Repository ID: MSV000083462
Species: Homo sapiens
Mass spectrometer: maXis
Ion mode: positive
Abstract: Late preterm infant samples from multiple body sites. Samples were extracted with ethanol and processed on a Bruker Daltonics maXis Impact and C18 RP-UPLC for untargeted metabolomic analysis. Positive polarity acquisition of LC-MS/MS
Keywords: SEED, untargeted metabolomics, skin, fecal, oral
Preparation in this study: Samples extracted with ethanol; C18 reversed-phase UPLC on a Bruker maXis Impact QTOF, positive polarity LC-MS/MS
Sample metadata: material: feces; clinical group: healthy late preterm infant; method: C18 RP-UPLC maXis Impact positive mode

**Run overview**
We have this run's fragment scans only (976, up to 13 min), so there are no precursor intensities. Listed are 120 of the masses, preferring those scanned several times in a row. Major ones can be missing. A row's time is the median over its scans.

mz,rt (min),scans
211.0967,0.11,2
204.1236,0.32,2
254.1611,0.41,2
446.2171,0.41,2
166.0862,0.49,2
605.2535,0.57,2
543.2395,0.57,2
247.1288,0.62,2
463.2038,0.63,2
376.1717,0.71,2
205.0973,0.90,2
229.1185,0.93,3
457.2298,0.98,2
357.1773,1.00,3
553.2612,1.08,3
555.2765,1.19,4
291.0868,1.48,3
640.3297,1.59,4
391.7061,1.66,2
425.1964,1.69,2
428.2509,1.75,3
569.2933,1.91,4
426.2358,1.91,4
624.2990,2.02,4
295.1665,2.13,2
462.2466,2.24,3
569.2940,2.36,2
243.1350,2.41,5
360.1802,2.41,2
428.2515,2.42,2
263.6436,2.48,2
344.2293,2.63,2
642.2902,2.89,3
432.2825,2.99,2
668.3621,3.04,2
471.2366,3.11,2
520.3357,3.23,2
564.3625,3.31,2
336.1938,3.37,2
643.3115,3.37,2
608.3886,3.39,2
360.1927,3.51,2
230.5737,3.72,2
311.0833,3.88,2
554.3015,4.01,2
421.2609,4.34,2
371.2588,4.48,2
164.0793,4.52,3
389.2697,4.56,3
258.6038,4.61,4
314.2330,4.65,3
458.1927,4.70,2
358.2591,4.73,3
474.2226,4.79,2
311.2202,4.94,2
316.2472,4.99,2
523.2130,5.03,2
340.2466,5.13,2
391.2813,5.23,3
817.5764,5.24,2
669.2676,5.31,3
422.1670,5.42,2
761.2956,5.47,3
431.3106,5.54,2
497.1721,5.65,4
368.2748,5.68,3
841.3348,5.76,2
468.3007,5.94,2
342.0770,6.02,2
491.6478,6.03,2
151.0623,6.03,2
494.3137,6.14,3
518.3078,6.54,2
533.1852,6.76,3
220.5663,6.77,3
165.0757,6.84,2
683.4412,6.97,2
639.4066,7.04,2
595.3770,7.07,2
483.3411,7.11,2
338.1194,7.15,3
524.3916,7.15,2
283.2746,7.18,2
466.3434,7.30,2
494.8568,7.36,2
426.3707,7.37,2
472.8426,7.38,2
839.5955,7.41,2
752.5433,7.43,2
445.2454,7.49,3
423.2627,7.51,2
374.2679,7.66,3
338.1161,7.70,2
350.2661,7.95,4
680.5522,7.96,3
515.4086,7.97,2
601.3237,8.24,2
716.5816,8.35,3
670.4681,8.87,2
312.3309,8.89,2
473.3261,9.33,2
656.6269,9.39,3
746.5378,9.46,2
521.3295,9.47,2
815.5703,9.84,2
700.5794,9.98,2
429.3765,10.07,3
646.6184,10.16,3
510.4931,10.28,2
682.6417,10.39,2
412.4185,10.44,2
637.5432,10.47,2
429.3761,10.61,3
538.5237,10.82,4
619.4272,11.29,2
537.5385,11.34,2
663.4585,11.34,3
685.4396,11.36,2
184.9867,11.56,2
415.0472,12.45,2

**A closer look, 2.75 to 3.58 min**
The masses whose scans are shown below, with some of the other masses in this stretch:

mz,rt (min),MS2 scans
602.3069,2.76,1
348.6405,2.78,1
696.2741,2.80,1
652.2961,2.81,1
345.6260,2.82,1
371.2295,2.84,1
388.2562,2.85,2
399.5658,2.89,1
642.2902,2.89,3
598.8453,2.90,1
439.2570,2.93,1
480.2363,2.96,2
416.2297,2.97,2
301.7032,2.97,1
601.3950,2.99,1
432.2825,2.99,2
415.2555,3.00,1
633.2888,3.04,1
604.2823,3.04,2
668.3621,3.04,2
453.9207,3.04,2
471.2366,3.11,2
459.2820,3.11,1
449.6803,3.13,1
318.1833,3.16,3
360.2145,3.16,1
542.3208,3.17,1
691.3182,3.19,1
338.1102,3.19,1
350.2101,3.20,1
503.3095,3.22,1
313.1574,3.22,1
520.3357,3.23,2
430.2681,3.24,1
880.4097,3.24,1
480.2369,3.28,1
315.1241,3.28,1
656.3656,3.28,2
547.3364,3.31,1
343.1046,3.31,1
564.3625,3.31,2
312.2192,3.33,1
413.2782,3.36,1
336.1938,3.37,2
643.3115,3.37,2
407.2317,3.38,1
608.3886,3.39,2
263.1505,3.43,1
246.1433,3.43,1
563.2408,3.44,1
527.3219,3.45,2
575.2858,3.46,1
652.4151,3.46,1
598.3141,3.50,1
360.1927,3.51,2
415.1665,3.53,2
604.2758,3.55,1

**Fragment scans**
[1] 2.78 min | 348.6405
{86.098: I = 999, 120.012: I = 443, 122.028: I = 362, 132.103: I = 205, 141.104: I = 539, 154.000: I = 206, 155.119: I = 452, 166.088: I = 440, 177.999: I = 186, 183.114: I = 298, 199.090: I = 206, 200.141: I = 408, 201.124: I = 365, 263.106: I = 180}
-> Small ions: 86.098 C5H12N+. Commonly read as 86.098 (leucine or isoleucine immonium), though other structures fit.

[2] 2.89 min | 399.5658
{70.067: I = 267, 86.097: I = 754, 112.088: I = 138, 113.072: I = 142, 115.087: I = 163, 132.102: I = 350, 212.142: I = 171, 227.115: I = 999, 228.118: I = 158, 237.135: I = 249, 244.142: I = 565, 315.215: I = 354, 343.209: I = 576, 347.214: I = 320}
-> Small ions: 115.087 C5H11N2O+, 86.097 C5H12N+, 70.067 C4H8N+. Commonly read as 86.097 (leucine or isoleucine immonium), 70.067 (proline immonium), though other structures fit.

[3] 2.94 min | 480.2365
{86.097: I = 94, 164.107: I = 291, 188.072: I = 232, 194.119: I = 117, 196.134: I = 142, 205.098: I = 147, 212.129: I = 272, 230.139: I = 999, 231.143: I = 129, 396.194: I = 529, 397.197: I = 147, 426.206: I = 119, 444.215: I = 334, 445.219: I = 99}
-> Likely formula C23H33N3O8 ([M+H]+, ion C23H34N3O8+). (p = 0.94). Class: Carboxylic acids and derivatives.
Candidates for C23H33N3O8 [M+H]+, with the chance of each:
CC(C)CC(NCC(=O)C(O)C(O)C(O)CO)C(=O)NC(Cc1c[nH]c2ccccc12)C(=O)O (in silico) 15%
CCC(C)C(NCC(=O)C(O)C(O)C(O)CO)C(=O)NC(Cc1c[nH]c2ccccc12)C(=O)O (in silico) 4%
not listed 81%
Fragment ions:
m/z 86.097 C5H12N+
m/z 164.107 C10H14NO+
m/z 188.072 C11H10NO2+
m/z 194.119 C11H16NO2+
m/z 196.134 C11H18NO2+
m/z 205.098 C11H13N2O2+
m/z 212.129 C11H18NO3+
m/z 230.139 C11H20NO4+
m/z 396.194 C22H26N3O4+
m/z 426.206 C23H28N3O5+ loss of 3 H2O
m/z 444.215 C23H30N3O6+ loss of 2 H2O

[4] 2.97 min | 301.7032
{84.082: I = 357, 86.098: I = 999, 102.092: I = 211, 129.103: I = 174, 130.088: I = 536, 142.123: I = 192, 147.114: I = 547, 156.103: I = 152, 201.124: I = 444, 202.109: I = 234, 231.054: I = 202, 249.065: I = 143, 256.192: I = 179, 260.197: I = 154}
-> Small ions: 86.098 C5H12N+, 84.082 C5H10N+. Commonly read as 86.098 (leucine or isoleucine immonium), 84.082 (lysine or pipecolate immonium), though other structures fit.

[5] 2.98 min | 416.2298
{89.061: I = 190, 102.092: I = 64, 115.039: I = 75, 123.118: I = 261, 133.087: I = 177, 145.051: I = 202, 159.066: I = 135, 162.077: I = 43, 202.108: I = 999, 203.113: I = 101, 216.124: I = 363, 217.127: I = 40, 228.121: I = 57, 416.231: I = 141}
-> Likely formula C20H33NO8 ([M+H]+, ion C20H34NO8+). (p = 0.94).
Fragment ions:
m/z 89.061 C4H9O2+
m/z 102.092 C5H12NO+
m/z 115.039 C5H7O3+
m/z 123.118 C9H15+
m/z 133.087 C6H13O3+
m/z 145.051 C6H9O4+
m/z 159.066 C7H11O4+
m/z 162.077 C6H12NO4+
m/z 202.108 C9H16NO4+
m/z 216.124 C10H18NO4+
m/z 416.231 precursor

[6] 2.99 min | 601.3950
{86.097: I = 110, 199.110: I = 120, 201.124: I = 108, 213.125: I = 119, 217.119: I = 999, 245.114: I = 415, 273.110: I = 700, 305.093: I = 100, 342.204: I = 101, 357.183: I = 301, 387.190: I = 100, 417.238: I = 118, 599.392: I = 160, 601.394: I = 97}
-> Small ions: 86.097 C5H12N+.

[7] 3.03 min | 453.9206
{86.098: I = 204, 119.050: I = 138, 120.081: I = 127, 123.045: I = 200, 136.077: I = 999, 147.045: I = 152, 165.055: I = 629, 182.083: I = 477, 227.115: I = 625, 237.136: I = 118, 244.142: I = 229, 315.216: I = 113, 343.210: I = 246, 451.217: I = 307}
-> Small ions: 86.098 C5H12N+. Commonly read as 86.098 (leucine or isoleucine immonium), though other structures fit.

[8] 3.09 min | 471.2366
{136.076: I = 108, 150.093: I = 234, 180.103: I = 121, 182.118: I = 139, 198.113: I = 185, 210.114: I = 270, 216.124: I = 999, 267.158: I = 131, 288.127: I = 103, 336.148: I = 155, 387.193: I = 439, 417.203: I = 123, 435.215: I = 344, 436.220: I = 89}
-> Precursor loses 2 H2O to 435.215, 3 H2O to 417.203. Tentative formulas, best first: C22H35N2O9+ 0.15.

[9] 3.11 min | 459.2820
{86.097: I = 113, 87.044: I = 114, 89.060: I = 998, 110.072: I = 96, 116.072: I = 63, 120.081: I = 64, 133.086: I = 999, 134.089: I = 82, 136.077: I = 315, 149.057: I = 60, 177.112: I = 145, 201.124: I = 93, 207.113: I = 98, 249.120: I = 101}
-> Small ions: 116.072 C5H10NO2+, 89.060 C4H9O2+, 87.044 C4H7O2+, 86.097 C5H12N+. Commonly read as 89.060 (polyethylene glycol unit), though other structures fit.

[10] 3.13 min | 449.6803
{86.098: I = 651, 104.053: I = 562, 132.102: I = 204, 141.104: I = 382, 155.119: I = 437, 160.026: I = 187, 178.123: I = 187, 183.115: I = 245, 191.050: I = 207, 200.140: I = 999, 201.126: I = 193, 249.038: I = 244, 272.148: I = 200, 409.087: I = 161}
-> Small ions: 86.098 C5H12N+. Commonly read as 86.098 (leucine or isoleucine immonium), though other structures fit.

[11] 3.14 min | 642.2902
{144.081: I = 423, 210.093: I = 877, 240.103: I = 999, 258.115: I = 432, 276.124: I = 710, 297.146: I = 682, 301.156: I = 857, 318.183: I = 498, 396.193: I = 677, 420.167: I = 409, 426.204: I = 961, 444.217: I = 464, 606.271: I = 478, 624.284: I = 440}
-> Likely formula C29H43N3O13 ([M+H]+, ion C29H44N3O13+). (p = 0.96). Class: Carboxylic acids and derivatives.
Fragment ions:
m/z 144.081 C10H10N+
m/z 210.093 C14H12NO+
m/z 240.103 C15H14NO2+
m/z 258.115 C15H16NO3+
m/z 276.124 C15H18NO4+
m/z 301.156 C17H21N2O3+
m/z 318.183 C17H24N3O3+
m/z 606.271 C29H40N3O11+ loss of 2 H2O
m/z 624.284 C29H42N3O12+ loss of H2O

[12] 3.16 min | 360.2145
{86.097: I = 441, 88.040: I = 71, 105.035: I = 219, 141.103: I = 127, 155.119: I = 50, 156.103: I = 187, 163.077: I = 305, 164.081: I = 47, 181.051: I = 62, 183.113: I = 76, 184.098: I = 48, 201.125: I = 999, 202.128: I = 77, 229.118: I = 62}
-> Likely formula C16H29N3O6 ([M+H]+, ion C16H30N3O6+). (p = 0.95). Class: Polypeptides.
Candidates for C16H29N3O6 [M+H]+, with the chance of each:
Asp-Ile-Ile, CCC(C)C(NC(=O)C(NC(=O)C(N)CC(=O)O)C(C)CC)C(=O)O 11%
Asp-Leu-Ile, CCC(C)C(NC(=O)C(CC(C)C)NC(=O)C(N)CC(=O)O)C(=O)O 8%
Asp-Leu-Leu, CC(C)CC(NC(=O)C(CC(C)C)NC(=O)C(N)CC(=O)O)C(=O)O 7%
Asp-Ile-Leu, CCC(C)C(NC(=O)C(N)CC(=O)O)C(=O)NC(CC(C)C)C(=O)O 7%
not listed 67%
Fragment ions:
m/z 86.097 C5H12N+
m/z 88.040 C3H6NO2+
m/z 105.035 C7H5O+
m/z 141.103 C7H13N2O+
m/z 155.119 C8H15N2O+
m/z 156.103 C8H14NO2+
m/z 163.077 C10H11O2+
m/z 181.051 C9H9O4+
m/z 183.113 C9H15N2O2+ loss of C7H15NO4
m/z 184.098 C9H14NO3+ loss of C7H16N2O3
m/z 201.125 C9H17N2O3+ loss of C7H13NO3
m/z 229.118 C10H17N2O4+ loss of C6H13NO2

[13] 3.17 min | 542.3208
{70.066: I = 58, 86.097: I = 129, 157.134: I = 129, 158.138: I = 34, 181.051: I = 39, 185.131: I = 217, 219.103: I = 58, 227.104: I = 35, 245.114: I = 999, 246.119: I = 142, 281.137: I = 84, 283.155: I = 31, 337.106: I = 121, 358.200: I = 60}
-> Best ion formula, uncertain: C22H49NNaO12+. This ion alone may not settle the call. (p = 0.74).
Fragment ions:
m/z 70.066 C4H8N+
m/z 86.097 C5H12N+
m/z 219.103 C13H15O3+

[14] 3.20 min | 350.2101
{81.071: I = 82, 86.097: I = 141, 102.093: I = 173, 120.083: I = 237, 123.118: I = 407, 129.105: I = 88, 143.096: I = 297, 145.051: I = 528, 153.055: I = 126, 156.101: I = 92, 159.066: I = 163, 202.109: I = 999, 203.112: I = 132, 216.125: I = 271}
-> Tentatively Ile-Ala-Phe, CCC(C)C(N)C(=O)NC(C)C(=O)NC(Cc1ccccc1)C(=O)O or a related isomer (C18H27N3O4, [M+H]+). This scan alone may not settle the call. (p = 0.54).
Fragment ions:
m/z 81.071 C6H9+
m/z 86.097 C5H12N+
m/z 102.093 C5H12NO+
m/z 120.083 C8H10N+
m/z 123.118 C9H15+
m/z 145.051 C6H9O4+
m/z 153.055 C8H9O3+ loss of C10H19N3O
m/z 156.101 C8H14NO2+ loss of C10H14N2O2
m/z 159.066 C7H11O4+ loss of C11H17N3
m/z 202.109 C9H16NO4+ loss of C9H12N2
m/z 216.125 C10H18NO4+ loss of C8H10N2

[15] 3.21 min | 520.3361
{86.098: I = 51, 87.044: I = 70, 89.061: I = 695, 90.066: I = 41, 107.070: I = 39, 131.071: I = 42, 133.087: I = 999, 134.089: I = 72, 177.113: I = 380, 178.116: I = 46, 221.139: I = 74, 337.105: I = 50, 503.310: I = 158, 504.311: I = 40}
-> Composition C22H50NO12+; not identified further. (p = 0.97). Class: Organooxygen compounds.
Fragment ions:
m/z 87.044 C4H7O2+
m/z 89.061 C4H9O2+
m/z 131.071 C6H11O3+
m/z 133.087 C6H13O3+
m/z 177.113 C8H17O4+
m/z 221.139 C10H21O5+
m/z 503.310 C22H47O12+ loss of NH3

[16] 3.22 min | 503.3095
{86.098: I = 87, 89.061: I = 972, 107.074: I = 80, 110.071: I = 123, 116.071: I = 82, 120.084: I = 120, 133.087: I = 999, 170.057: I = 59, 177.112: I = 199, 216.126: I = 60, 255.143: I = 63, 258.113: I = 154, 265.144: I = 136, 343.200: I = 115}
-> [M+H]+ of C22H46O12, probably undecaethylene glycol, OCCOCCOCCOCCOCCOCCOCCOCCOCCOCCOCCO. (p = 0.85). Class: Organooxygen compounds.
Candidates for C22H46O12 [M+H]+, with the chance of each:
undecaethylene glycol, OCCOCCOCCOCCOCCOCCOCCOCCOCCOCCOCCO 85%
not listed 15%
Fragment ions:
m/z 89.061 C4H9O2+
m/z 133.087 C6H13O3+
m/z 177.112 C8H17O4+
m/z 255.143 C10H23O7+
m/z 265.144 C15H21O4+
m/z 343.200 C14H31O9+ loss of C8H16O3

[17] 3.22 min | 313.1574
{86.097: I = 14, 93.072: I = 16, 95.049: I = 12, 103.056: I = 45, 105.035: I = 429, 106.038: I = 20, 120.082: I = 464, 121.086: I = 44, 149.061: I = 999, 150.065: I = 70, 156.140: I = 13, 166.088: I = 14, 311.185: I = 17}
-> Best ion formula, uncertain: C18H21N2O3+. (p = 0.61).
Fragment ions:
m/z 103.056 C8H7+
m/z 105.035 C7H5O+
m/z 120.082 C8H10N+ loss of C10H11NO3
m/z 149.061 C9H9O2+ loss of C9H12N2O

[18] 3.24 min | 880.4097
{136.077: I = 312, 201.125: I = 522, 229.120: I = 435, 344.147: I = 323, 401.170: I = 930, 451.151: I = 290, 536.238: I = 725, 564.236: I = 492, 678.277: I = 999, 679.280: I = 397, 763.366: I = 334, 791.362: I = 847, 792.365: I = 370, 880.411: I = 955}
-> Unknown.

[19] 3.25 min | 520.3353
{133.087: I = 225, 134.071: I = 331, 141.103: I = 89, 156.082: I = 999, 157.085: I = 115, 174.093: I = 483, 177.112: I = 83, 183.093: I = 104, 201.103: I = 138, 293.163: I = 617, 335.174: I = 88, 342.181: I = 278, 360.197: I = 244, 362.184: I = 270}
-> Comes out with scan 16, and the two masses fit one molecule, C22H46O12, as [M+H]+ there and [M+NH4]+ here. That would make the ion C22H50NO12+.

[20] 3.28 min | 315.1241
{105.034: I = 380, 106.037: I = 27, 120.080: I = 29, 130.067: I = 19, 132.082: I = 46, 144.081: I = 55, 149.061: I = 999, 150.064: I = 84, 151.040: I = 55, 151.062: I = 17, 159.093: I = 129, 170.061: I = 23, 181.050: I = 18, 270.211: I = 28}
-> [M+H]+ of C18H18O5; best candidate, uncertain: Diethylene glycol dibenzoate, O=C(OCCOCCOC(=O)c1ccccc1)c1ccccc1. (p = 0.55).
Candidates for C18H18O5 [M+H]+, with the chance of each:
Diethylene glycol dibenzoate, O=C(OCCOCCOC(=O)c1ccccc1)c1ccccc1 55%
not listed 45%
Fragment ions:
m/z 105.034 C7H5O+
m/z 149.061 C9H9O2+ loss of C9H10O3
m/z 151.040 C8H7O3+ loss of C10H12O2

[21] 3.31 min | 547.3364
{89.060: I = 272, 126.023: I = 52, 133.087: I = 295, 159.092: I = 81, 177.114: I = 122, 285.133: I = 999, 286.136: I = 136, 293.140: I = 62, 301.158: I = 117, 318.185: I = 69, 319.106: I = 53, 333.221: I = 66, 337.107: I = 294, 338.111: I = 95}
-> [M+H]+ of C24H50O13, probably dodecaethylene glycol, OCCOCCOCCOCCOCCOCCOCCOCCOCCOCCOCCOCCO. (p = 0.71). Class: Organooxygen compounds. This scan alone may not settle the call.
Candidates for C24H50O13 [M+H]+, with the chance of each:
dodecaethylene glycol, OCCOCCOCCOCCOCCOCCOCCOCCOCCOCCOCCOCCO 71%
not listed 29%
Fragment ions:
m/z 89.060 C4H9O2+
m/z 133.087 C6H13O3+
m/z 177.114 C8H17O4+
m/z 285.133 C14H21O6+
m/z 293.140 C16H21O5+

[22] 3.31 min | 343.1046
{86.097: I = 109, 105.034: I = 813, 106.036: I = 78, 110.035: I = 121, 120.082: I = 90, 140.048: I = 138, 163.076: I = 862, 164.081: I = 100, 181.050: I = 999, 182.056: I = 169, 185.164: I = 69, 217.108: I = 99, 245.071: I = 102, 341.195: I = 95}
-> Precursor loses C6H10O5 to 181.050. Small ions: 86.097 C5H12N+. Tentative formulas, best first: C16H15N4O5+ 0.21.

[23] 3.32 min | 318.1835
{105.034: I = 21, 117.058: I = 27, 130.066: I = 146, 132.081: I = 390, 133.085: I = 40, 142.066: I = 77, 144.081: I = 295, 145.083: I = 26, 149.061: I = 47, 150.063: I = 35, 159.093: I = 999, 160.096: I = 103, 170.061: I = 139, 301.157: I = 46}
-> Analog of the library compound (CC(C)(NC(=O)C(N)Cc1c[nH]c2ccccc12)C(=O)O); mass difference +28.0313, +C2H4. So [M+H]+ of C17H23N3O3. The scaffold is a hypothesis.
Fragment ions:
m/z 130.066 C9H8N+ loss of C8H16N2O3
m/z 132.081 C9H10N+ loss of C8H14N2O3
m/z 142.066 C10H8N+ loss of C7H16N2O3
m/z 144.081 C10H10N+ loss of C7H14N2O3
m/z 159.093 C10H11N2+ loss of C7H13NO3
m/z 170.061 C11H8NO+ loss of C6H16N2O2
m/z 301.157 C17H21N2O3+ loss of NH3

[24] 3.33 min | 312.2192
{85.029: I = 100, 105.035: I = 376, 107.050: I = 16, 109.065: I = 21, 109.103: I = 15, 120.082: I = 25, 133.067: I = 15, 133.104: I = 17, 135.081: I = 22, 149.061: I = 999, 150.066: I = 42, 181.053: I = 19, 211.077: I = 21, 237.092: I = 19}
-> Composition C17H30NO4+; not identified further. This scan alone may not settle the call. (p = 0.95).
Fragment ions:
m/z 85.029 C4H5O2+
m/z 105.035 C7H5O+
m/z 149.061 C9H9O2+

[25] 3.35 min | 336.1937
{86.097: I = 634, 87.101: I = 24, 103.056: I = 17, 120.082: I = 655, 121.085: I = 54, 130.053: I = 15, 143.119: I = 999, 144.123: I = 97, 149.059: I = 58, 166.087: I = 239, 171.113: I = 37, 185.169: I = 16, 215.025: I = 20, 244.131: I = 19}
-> Likely formula C17H25N3O4 ([M+H]+, ion C17H26N3O4+). (p = 1.00).
Fragment ions:
m/z 86.097 C5H12N+
m/z 120.082 C8H10N+
m/z 143.119 C7H15N2O+ loss of C10H11NO3
m/z 149.059 C9H9O2+ loss of C8H17N3O2
m/z 166.087 C9H12NO2+ loss of C8H14N2O2

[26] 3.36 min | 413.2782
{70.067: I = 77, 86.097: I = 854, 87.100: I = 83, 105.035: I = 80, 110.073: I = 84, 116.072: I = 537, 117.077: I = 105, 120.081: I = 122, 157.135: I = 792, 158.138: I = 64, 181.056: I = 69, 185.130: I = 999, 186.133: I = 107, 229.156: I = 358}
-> Tentatively CCC(C)C(N)C(=O)NC(CC(C)C)C(=O)NC(C)C(=O)N1CCCC1C(=O)O or a related isomer (C20H36N4O5, [M+H]+). (p = 0.51). Class: Polypeptides.
Fragment ions:
m/z 70.067 C4H8N+
m/z 86.097 C5H12N+
m/z 105.035 C7H5O+
m/z 116.072 C5H10NO2+
m/z 120.081 C8H10N+
m/z 157.135 C8H17N2O+
m/z 185.130 C9H17N2O2+
m/z 229.156 C11H21N2O3+ loss of C9H16N2O2

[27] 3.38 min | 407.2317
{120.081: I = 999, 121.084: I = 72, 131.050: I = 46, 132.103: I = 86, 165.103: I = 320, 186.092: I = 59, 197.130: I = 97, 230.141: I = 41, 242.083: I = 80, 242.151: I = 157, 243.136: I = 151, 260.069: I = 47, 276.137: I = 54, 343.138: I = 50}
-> Tentatively Phe-Gln-Leu, CC(C)CC(NC(=O)C(CCC(N)=O)NC(=O)C(N)Cc1ccccc1)C(=O)O or a related isomer (C20H30N4O5, [M+H]+). (p = 0.52). Class: Polypeptides.
Candidates for C20H30N4O5 [M+H]+, with the chance of each:
Phe-Gln-Leu, CC(C)CC(NC(=O)C(CCC(N)=O)NC(=O)C(N)Cc1ccccc1)C(=O)O 15%
Phe-Gln-Ile, CCC(C)C(NC(=O)C(CCC(N)=O)NC(=O)C(N)Cc1ccccc1)C(=O)O 8%
not listed 77%
Fragment ions:
m/z 120.081 C8H10N+
m/z 131.050 C9H7O+
m/z 132.103 C6H14NO2+
m/z 165.103 C9H13N2O+
m/z 186.092 C12H12NO+
m/z 197.130 C10H17N2O2+
m/z 230.141 C11H20NO4+ loss of C9H11N3O
m/z 242.151 C11H20N3O3+ loss of C9H11NO2
m/z 243.136 C11H19N2O4+ loss of C9H12N2O

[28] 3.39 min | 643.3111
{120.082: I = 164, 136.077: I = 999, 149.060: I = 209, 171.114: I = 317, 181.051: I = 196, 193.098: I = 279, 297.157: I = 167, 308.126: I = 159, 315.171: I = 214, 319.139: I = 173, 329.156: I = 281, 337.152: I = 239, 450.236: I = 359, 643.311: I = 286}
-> Unassigned.

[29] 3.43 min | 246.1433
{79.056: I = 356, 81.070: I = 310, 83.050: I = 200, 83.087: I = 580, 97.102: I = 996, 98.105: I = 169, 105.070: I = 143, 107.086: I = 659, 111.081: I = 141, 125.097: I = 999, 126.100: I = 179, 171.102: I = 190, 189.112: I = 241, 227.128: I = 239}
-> Not annotated.

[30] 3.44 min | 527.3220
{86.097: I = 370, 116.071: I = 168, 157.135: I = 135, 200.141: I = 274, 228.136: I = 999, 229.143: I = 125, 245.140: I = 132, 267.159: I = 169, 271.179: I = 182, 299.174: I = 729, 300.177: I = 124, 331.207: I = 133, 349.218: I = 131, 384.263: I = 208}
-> Likely formula C24H42N6O7 ([M+H]+, ion C24H43N6O7+). (p = 0.92). Class: Polypeptides.
Fragment ions:
m/z 86.097 C5H12N+
m/z 116.071 C5H10NO2+
m/z 157.135 C8H17N2O+
m/z 200.141 C9H18N3O2+
m/z 228.136 C10H18N3O3+
m/z 299.174 C13H23N4O4+
m/z 331.207 C13H27N6O4+ loss of C11H16O3
m/z 349.218 C13H29N6O5+ loss of C11H14O2

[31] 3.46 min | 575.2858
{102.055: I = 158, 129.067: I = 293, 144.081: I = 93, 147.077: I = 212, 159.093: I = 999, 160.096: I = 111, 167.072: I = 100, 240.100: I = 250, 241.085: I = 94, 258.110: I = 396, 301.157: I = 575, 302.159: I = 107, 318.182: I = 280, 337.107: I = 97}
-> Small ions: 102.055 C4H8NO2+.

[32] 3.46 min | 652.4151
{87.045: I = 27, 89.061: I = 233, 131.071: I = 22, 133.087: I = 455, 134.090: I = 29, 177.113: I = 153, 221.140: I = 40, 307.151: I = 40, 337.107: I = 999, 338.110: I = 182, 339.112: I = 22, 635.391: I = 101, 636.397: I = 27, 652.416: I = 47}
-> Best ion formula, uncertain: C28H62NO15+.

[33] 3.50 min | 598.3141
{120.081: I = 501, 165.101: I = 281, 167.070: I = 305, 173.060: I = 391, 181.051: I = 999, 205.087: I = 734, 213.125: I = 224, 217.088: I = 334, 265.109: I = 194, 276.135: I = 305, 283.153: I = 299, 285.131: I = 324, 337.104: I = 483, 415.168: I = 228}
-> No annotation.

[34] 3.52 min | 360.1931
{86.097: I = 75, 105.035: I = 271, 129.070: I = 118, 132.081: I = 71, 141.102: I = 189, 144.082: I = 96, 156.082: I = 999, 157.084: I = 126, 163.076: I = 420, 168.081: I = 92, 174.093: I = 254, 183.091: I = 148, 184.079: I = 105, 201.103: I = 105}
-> Best ion formula, uncertain: C19H26N3O4+. (p = 0.59).
Candidates for C19H25N3O4 [M+H]+, with the chance of each:
CCC(C)C(NC(=O)C1Cc2c([nH]c3ccccc23)C(CO)N1)C(=O)O (in silico) 8%
CC(C)CC(NC(=O)C1Cc2c([nH]c3ccccc23)C(CO)N1)C(=O)O (in silico) 6%
not listed 86%
Fragment ions:
m/z 86.097 C5H12N+
m/z 105.035 C7H5O+
m/z 129.070 C10H9+
m/z 132.081 C9H10N+
m/z 141.102 C7H13N2O+
m/z 144.082 C10H10N+
m/z 156.082 C11H10N+
m/z 163.076 C10H11O2+ loss of C9H15N3O2
m/z 168.081 C12H10N+ loss of C7H16N2O4
m/z 174.093 C11H12NO+ loss of C8H14N2O3
m/z 183.091 C12H11N2+ loss of C7H15NO4
m/z 201.103 C12H13N2O+ loss of C7H13NO3

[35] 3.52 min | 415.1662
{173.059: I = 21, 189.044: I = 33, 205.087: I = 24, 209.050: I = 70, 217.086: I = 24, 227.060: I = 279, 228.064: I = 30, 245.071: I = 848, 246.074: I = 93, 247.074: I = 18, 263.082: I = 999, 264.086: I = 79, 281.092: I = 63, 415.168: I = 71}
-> Best ion formula, uncertain: C30H23O2+. Possibly formed in the source. Much of the strong signal is not assigned to this ion.

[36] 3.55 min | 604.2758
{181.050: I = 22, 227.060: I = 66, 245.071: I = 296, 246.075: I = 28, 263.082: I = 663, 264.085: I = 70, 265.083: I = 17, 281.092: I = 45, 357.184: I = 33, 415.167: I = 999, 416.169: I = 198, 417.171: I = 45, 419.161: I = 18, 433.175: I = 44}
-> Likely formula C30H39N5O7 ([M+Na]+, ion C30H39N5NaO7+). This ion alone may not settle the call. (p = 0.73)

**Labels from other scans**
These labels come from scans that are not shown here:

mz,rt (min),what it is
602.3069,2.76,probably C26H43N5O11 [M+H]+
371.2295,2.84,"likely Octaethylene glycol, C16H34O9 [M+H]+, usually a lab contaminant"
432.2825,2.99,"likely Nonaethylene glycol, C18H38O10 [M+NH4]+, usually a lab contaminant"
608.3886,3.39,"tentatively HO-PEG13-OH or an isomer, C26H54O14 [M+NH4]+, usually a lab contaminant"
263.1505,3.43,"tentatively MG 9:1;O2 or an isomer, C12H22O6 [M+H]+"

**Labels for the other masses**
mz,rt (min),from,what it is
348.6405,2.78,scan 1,unknown
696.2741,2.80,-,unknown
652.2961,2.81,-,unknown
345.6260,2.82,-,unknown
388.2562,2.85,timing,"probably [M+NH4]+ of the molecule that gives 371.2295 (likely Octaethylene glycol), usually a lab contaminant"
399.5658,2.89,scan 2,unknown
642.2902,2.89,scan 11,probably C29H43N3O13 [M+H]+
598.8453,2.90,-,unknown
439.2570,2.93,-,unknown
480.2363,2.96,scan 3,probably C23H33N3O8 [M+H]+
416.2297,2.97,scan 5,probably C20H33NO8 [M+H]+
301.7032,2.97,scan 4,unknown
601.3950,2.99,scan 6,unknown
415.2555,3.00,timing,"probably [M+H]+ of the molecule that gives 432.2825 (likely Nonaethylene glycol), usually a lab contaminant"
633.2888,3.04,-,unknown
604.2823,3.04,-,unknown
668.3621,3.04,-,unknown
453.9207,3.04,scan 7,unknown
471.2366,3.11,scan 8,unknown
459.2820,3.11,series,"likely a PEG-type polymer or detergent, one of a series with steps of C2H4O"
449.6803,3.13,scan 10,unknown
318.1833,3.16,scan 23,probably C17H23N3O3 [M+H]+
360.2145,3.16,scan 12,probably C16H29N3O6 [M+H]+
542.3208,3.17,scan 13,tentatively C22H49NNaO12+
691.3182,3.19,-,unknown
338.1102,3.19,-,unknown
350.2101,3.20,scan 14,"tentatively Ile-Ala-Phe or an isomer, C18H27N3O4 [M+H]+"
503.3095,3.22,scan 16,"likely undecaethylene glycol, C22H46O12 [M+H]+, usually a lab contaminant"
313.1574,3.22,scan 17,tentatively C18H21N2O3+
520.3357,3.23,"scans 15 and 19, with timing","probably [M+NH4]+ of the molecule that gives 503.3095 (likely undecaethylene glycol), usually a lab contaminant"
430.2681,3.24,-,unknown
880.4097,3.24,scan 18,unknown
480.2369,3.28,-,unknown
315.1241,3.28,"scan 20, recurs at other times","tentatively Diethylene glycol dibenzoate, C18H18O5 [M+H]+, usually a lab contaminant (perhaps background, or a peak's tail)"
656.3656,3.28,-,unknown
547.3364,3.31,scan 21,"likely dodecaethylene glycol, C24H50O13 [M+H]+, usually a lab contaminant"
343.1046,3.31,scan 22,unknown
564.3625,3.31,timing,"probably [M+NH4]+ of the molecule that gives 547.3364 (likely dodecaethylene glycol), usually a lab contaminant"
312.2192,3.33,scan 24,probably C17H30NO4+
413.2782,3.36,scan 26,"tentatively CCC(C)C(N)C(=O)NC(CC(C)C)C(=O)NC(C)C(=O)N1CCCC1C(=O)O or an isomer, C20H36N4O5 [M+H]+"
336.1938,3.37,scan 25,probably C17H25N3O4 [M+H]+
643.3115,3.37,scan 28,unknown
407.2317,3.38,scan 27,"tentatively Phe-Gln-Leu or an isomer, C20H30N4O5 [M+H]+"
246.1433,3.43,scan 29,unknown
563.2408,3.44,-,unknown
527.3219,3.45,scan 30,probably C24H42N6O7 [M+H]+
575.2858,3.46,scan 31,unknown
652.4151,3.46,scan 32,tentatively C28H62NO15+
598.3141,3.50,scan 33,unknown
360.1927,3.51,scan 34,tentatively C19H26N3O4+
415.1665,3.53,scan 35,tentatively C30H23O2+ (the spectrum may be mixed)
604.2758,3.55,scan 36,probably C30H39N5O7 [M+Na]+

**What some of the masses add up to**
- At 2.84 min, 2 masses probably come from one molecule, likely Octaethylene glycol (C16H34O9), usually a lab contaminant: 371.2295 [M+H]+ and 388.2562 [M+NH4]+.
- At 2.99 min, 2 masses probably come from one molecule, likely Nonaethylene glycol (C18H38O10), usually a lab contaminant: 432.2825 [M+NH4]+ and 415.2555 [M+H]+.
- At 3.22 min, 2 masses probably come from one molecule, likely undecaethylene glycol (C22H46O12), usually a lab contaminant: 503.3095 [M+H]+ and 520.3357 [M+NH4]+.
- At 3.31 min, 2 masses probably come from one molecule, likely dodecaethylene glycol (C24H50O13), usually a lab contaminant: 547.3364 [M+H]+ and 564.3625 [M+NH4]+.